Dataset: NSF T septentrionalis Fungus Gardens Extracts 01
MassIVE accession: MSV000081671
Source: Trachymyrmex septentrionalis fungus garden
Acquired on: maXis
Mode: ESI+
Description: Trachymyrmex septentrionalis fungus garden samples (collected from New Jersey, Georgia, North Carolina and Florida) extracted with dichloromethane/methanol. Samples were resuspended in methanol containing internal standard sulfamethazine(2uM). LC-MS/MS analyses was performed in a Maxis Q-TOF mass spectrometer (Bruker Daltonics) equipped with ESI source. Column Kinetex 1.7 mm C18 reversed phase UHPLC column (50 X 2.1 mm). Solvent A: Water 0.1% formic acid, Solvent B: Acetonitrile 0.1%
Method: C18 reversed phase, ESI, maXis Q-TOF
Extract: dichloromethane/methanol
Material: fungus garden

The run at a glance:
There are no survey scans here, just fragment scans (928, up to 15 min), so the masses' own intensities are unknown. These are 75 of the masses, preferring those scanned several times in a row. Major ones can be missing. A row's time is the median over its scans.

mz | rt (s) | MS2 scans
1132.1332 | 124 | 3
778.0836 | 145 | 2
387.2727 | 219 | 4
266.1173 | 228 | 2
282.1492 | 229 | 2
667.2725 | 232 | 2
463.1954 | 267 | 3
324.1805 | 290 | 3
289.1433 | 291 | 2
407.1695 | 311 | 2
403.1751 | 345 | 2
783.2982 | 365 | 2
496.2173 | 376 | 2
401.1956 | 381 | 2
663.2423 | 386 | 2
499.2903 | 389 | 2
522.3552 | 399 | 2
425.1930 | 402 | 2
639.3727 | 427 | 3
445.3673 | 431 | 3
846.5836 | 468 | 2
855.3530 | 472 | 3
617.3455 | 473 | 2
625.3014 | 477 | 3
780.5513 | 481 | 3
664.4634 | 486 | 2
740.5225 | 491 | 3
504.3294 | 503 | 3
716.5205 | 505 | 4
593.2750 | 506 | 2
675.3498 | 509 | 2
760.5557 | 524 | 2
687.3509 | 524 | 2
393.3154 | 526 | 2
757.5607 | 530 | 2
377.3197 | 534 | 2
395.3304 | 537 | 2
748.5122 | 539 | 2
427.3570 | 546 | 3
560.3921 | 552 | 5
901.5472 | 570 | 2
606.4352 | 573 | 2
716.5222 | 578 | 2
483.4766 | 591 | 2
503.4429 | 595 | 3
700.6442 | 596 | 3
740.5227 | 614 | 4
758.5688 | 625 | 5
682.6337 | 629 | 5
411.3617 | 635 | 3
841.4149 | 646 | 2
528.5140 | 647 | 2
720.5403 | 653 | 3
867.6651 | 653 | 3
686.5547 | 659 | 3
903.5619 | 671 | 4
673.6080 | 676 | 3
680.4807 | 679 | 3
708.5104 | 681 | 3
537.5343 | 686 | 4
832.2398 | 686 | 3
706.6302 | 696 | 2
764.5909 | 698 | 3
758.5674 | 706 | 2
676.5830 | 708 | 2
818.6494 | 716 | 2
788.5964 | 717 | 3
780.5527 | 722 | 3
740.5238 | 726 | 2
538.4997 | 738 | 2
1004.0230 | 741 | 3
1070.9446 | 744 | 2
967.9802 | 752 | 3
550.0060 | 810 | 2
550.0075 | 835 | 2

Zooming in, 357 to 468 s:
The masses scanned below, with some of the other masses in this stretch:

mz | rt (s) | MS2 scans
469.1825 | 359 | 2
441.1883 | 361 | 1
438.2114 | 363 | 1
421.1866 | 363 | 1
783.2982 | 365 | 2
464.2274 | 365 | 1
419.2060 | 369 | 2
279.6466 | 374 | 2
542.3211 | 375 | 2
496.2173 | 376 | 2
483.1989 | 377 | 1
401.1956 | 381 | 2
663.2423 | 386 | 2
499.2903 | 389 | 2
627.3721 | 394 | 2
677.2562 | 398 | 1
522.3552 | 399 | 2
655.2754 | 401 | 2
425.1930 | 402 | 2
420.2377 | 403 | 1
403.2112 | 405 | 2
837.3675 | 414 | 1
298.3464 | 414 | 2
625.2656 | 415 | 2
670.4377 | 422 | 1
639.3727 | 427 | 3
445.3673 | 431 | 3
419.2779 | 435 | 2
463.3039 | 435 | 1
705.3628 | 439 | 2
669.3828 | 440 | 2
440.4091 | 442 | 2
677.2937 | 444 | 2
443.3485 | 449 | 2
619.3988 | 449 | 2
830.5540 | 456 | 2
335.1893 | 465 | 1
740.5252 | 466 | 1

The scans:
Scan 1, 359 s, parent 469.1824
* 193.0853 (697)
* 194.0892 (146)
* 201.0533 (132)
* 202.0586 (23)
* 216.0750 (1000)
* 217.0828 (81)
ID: Ion C24H30NaO8+, likely [M+Na]+ of C24H30O8; structure open. (p = 0.94).
Fragment ions: 217.0828 C11H14NaO3+; 216.0750 C11H13NaO3+•; 193.0853 C11H13O3+

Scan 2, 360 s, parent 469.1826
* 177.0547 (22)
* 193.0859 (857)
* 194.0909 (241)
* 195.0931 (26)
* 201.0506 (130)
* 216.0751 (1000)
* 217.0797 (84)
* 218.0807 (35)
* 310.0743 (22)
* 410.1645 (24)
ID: Ion C24H30NaO8+, likely [M+Na]+ of C24H30O8; structure open. (p = 0.95).
Fragment ions: 216.0751 C11H13NaO3+•; 193.0859 C11H13O3+

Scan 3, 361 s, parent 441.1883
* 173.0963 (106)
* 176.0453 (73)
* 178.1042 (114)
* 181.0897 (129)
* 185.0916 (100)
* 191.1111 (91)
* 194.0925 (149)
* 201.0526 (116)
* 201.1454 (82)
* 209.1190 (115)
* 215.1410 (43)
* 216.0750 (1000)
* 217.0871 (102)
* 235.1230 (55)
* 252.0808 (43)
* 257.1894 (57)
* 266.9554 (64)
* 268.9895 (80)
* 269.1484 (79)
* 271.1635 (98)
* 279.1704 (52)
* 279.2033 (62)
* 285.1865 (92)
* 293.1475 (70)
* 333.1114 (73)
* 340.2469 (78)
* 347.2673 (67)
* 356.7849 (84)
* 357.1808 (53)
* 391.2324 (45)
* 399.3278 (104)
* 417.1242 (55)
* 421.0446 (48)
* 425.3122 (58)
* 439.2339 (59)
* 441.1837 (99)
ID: [M+Na]+ of C23H30O7; probably C=CCc1cc(OC)c(OC(C)C(O)c2cc(OC)c(OC)c(OC)c2)c(OC)c1 or a near isomer. (p = 0.74).
Fragment ions: 441.1837 precursor; 279.1704 C18H24NaO+; 257.1894 C18H25O+; 216.0750 C11H13NaO3+•; 215.1410 C13H20NaO+; 201.0526 C10H10NaO3+; 173.0963 C12H13O+
Possible structures for C23H30O7 [M+Na]+ (probability): C=CCc1cc(OC)c(OC(C)C(O)c2cc(OC)c(OC)c(OC)c2)c(OC)c1 (43%); CC=Cc1cc(OC)c(OC(C)C(O)c2cc(OC)c(OC)c(OC)c2)c(OC)c1 (14%); C=CCc1cc(OC)c(OC(CO)Cc2cc(OC)c(OC)c(OC)c2)c(OC)c1 (4%); other (39%)

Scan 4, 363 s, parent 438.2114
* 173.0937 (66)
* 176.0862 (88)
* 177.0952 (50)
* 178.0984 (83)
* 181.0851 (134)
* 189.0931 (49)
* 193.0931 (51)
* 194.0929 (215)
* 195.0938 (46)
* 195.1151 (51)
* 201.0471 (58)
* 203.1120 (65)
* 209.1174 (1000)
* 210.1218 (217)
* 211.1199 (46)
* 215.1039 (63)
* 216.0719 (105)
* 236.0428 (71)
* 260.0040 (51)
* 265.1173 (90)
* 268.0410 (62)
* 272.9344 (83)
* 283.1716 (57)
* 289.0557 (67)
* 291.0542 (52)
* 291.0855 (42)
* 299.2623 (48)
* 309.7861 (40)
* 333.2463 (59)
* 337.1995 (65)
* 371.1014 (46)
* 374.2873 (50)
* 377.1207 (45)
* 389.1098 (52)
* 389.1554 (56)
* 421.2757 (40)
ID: Best ion formula, uncertain: C22H32NO8+. (p = 0.84).
Fragment ions: 337.1995 C19H29O5+; 291.0855 C15H15O6+; 216.0719 C5H14NO8+; 209.1174 C12H17O3+; 194.0929 C11H14O3+•; 181.0851 C10H13O3+

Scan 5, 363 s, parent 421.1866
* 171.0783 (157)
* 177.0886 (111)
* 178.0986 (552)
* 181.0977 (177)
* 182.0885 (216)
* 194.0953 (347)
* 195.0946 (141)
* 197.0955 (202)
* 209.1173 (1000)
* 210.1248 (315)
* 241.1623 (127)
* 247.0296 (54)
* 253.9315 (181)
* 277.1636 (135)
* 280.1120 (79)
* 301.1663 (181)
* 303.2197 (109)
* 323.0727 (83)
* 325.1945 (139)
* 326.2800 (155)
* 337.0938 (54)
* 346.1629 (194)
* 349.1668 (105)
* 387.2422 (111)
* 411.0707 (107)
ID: Best ion formula, uncertain: C22H29O8+. Another ion of the same compound would help confirm this.

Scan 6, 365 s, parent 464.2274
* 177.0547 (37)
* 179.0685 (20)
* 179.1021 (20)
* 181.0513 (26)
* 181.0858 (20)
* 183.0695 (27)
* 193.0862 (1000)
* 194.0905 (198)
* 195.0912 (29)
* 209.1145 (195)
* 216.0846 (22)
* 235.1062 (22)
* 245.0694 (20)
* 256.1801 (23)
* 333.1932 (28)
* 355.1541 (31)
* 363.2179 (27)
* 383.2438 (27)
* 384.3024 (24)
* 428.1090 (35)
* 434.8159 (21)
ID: Ion C24H34NO8+, likely [M+NH4]+ of C24H30O8; structure open. (p = 0.78).
Fragment ions: 193.0862 C11H13O3+

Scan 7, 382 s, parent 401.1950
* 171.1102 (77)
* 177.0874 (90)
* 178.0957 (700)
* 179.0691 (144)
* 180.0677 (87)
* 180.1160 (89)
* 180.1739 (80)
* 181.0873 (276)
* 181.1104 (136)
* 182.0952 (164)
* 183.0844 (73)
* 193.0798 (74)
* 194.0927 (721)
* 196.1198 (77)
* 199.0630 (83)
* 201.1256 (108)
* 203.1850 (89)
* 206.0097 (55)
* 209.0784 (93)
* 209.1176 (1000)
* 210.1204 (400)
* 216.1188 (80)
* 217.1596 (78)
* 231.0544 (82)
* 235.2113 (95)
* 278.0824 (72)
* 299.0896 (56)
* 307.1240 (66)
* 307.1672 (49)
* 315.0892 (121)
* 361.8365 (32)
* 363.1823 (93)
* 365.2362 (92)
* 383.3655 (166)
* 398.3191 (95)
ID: The ion is C23H29O6+.

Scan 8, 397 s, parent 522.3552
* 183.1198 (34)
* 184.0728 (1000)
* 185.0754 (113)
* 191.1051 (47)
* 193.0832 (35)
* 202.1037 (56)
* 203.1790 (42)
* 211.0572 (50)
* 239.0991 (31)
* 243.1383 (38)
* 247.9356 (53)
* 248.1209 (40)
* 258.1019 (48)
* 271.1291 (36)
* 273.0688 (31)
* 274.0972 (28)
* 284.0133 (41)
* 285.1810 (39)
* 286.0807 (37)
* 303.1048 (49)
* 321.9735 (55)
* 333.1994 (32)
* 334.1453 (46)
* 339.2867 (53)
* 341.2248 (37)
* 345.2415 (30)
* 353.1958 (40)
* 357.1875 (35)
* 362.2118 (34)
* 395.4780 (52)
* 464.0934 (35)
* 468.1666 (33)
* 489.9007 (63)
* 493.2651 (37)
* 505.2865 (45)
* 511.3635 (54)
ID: The ion is C26H53NO7P+. (p = 0.99). Likely class: Glycerophospholipids.
Fragment ions: 203.1790 C15H23+; 184.0728 C5H15NO4P+

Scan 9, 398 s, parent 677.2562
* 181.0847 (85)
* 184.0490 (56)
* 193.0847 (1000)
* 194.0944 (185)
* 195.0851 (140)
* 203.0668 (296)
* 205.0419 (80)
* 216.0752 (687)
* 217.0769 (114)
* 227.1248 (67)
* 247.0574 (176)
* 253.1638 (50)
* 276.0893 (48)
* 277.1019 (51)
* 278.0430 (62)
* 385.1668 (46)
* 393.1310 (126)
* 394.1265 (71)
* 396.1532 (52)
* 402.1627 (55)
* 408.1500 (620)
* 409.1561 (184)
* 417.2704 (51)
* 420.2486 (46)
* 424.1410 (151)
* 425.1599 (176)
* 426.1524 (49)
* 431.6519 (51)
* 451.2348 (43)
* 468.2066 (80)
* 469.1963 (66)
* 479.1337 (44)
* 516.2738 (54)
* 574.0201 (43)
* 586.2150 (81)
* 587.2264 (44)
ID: Best ion formula, uncertain: C36H38N4NaO8+. Another ion of the same compound would help confirm this. (p = 0.75).
Fragment ions: 468.2066 C32H26N3O+; 424.1410 C27H19N3NaO+; 402.1627 C18H25N3NaO6+; 278.0430 C14H9NNaO4+; 247.0574 C11H12NaO5+; 227.1248 C10H20NaO4+; 216.0752 C11H13NaO3+•; 194.0944 C12H13NNa+; 193.0847 C9H11N3O2+•

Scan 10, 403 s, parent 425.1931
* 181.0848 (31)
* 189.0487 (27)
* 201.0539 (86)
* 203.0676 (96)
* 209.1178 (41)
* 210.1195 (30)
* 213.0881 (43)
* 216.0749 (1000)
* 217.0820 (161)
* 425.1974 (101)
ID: Ion C23H30NaO6+, likely [M+Na]+ of C23H30O6; structure open. (p = 0.97). Likely class: Benzene and substituted derivatives.
Fragment ions: 425.1974 precursor; 216.0749 C11H13NaO3+•; 213.0881 C12H14NaO2+; 209.1178 C12H17O3+; 203.0676 C10H12NaO3+; 201.0539 C12H9O3+
Possible structures for C23H30O6 [M+Na]+ (probability): C=CCc1cc(OC)c(OC(C)Cc2cc(OC)c(OC)c(OC)c2)c(OC)c1 (48%); C=CCc1cc(OC)c(OC(C)C(OCC)c2ccc(O)c(OC)c2)c(OC)c1 (9%); other (43%)

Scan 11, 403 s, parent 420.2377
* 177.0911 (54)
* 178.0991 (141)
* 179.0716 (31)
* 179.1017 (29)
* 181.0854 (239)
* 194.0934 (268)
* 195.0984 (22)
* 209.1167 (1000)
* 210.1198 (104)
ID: Comes out with scan 10, and the two masses fit one molecule, C23H30O6, as [M+Na]+ there and [M+NH4]+ here. The ion is then C23H34NO6+.
Fragment ions: 209.1167 C12H17O3+; 194.0934 C11H14O3+•; 181.0854 C10H13O3+; 178.0991 C11H14O2+•; 177.0911 C11H13O2+
Possible structures for C23H30O6 [M+NH4]+ (probability): C=CCc1cc(OC)c(OC(C)Cc2cc(OC)c(OC)c(OC)c2)c(OC)c1 (22%); CC=Cc1cc(OC)c(OC(C)Cc2ccc(OC)c(OC)c2OC)c(OC)c1 (4%); C=CCOc1c(OC)cc(C(C)Cc2cc(OC)c(OC)c(OC)c2)cc1OC (3%); other (71%)

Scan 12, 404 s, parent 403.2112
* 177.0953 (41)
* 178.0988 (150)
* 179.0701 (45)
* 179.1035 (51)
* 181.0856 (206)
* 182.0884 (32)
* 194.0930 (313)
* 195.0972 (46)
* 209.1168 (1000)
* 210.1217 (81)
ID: Elutes with scan 10, and the two masses fit one molecule, C23H30O6, as [M+Na]+ there and [M+H]+ here. That would make the ion C23H31O6+.
Fragment ions: 209.1168 C12H17O3+; 194.0930 C11H14O3+•; 181.0856 C10H13O3+; 179.0701 C10H11O3+; 178.0988 C11H14O2+•

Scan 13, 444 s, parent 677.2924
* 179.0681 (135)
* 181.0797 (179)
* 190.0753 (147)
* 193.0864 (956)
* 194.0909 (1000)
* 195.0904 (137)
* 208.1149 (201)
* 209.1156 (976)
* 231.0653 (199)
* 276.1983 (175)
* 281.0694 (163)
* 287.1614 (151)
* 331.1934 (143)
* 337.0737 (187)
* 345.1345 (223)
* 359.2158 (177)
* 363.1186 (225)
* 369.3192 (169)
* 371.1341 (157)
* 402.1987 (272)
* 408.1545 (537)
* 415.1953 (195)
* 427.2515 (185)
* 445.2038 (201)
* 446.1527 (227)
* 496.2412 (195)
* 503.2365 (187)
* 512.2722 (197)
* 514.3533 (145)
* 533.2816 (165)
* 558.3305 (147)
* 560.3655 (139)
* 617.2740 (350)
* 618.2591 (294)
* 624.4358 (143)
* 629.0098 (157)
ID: Best ion formula, uncertain: C36H46NaO11+. (p = 0.58).
Fragment ions: 512.2722 C28H41NaO7+•; 496.2412 C27H37NaO7+•; 446.1527 C21H27NaO9+•; 445.2038 C19H34NaO10+; 371.1341 C17H23O9+; 363.1186 C20H20NaO5+; 345.1345 C19H21O6+; 337.0737 C10H18NaO11+; 287.1614 C16H24NaO3+; 231.0653 C13H11O4+; 209.1156 C10H18NaO3+; 193.0864 C11H13O3+; 179.0681 C8H12NaO3+

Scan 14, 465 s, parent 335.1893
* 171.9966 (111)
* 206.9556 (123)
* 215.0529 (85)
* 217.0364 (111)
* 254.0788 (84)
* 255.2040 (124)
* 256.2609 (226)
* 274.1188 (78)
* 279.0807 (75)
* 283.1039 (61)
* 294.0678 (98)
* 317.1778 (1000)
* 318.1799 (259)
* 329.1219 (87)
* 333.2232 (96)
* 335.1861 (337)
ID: Neutral losses: H2O to 317.1778. Candidate ion formulas, none certain: C17H27N4OS+ 0.15. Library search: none.

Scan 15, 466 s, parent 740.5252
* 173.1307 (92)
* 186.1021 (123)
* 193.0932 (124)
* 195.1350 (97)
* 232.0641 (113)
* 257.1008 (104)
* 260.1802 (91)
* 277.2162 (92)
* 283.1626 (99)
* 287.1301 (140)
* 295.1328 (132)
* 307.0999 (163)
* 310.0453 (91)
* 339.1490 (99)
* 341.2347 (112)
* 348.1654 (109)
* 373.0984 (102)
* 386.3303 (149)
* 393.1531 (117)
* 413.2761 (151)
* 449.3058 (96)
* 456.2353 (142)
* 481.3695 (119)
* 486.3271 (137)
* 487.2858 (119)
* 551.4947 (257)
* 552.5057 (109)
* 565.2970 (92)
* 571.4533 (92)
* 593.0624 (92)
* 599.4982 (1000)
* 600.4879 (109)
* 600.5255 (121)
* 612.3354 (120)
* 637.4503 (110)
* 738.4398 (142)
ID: [M+H]+ of PE 36:4, C41H74NO8P (rule-based lipid annotation). Only the total of carbons and double bonds is known.
Fragment ions: 481.3695 C28H52NO3P+•; 341.2347 C22H31NO2+•; 295.1328 C19H19O3+; 287.1301 C20H17NO+•; 277.2162 C18H29O2+

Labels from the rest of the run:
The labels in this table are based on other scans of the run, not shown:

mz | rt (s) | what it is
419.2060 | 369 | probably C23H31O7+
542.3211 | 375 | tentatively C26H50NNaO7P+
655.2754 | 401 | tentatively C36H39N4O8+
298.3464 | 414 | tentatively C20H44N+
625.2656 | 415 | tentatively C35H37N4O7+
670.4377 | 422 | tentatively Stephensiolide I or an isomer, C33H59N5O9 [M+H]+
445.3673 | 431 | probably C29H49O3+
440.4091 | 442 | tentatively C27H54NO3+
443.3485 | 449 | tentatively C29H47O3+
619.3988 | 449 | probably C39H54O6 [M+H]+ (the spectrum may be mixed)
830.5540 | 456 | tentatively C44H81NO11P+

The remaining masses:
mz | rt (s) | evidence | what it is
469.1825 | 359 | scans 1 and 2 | probably C24H30O8 [M+Na]+
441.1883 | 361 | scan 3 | likely C=CCc1cc(OC)c(OC(C)C(O)c2cc(OC)c(OC)c(OC)c2)c(OC)c1 or an isomer, C23H30O7 [M+Na]+
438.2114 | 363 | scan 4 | tentatively C22H32NO8+
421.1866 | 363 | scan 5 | tentatively C22H29O8+
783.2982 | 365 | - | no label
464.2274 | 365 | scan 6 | probably C24H30O8 [M+NH4]+
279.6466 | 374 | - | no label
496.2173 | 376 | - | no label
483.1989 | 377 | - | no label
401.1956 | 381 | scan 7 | probably C23H29O6+
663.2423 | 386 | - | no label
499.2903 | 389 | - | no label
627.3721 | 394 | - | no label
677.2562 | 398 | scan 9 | tentatively C36H38N4NaO8+
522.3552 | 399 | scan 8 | C26H53NO7P+
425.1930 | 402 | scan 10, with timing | probably [M+Na]+ of the molecule that gives 403.2112 (C23H30O6)
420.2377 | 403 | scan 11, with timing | probably [M+NH4]+ of the molecule that gives 403.2112 (C23H30O6)
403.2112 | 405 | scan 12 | probably C23H30O6 [M+H]+
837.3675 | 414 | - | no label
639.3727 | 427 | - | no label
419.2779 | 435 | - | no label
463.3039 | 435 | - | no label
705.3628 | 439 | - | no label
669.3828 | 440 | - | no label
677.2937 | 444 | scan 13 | tentatively C36H46NaO11+
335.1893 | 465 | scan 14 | no label
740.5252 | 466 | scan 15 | PE 36:4, C41H74NO8P [M+H]+

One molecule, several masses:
- At 405 s, 3 masses probably come from one molecule, C23H30O6: 403.2112 [M+H]+, 425.1930 [M+Na]+ and 420.2377 [M+NH4]+.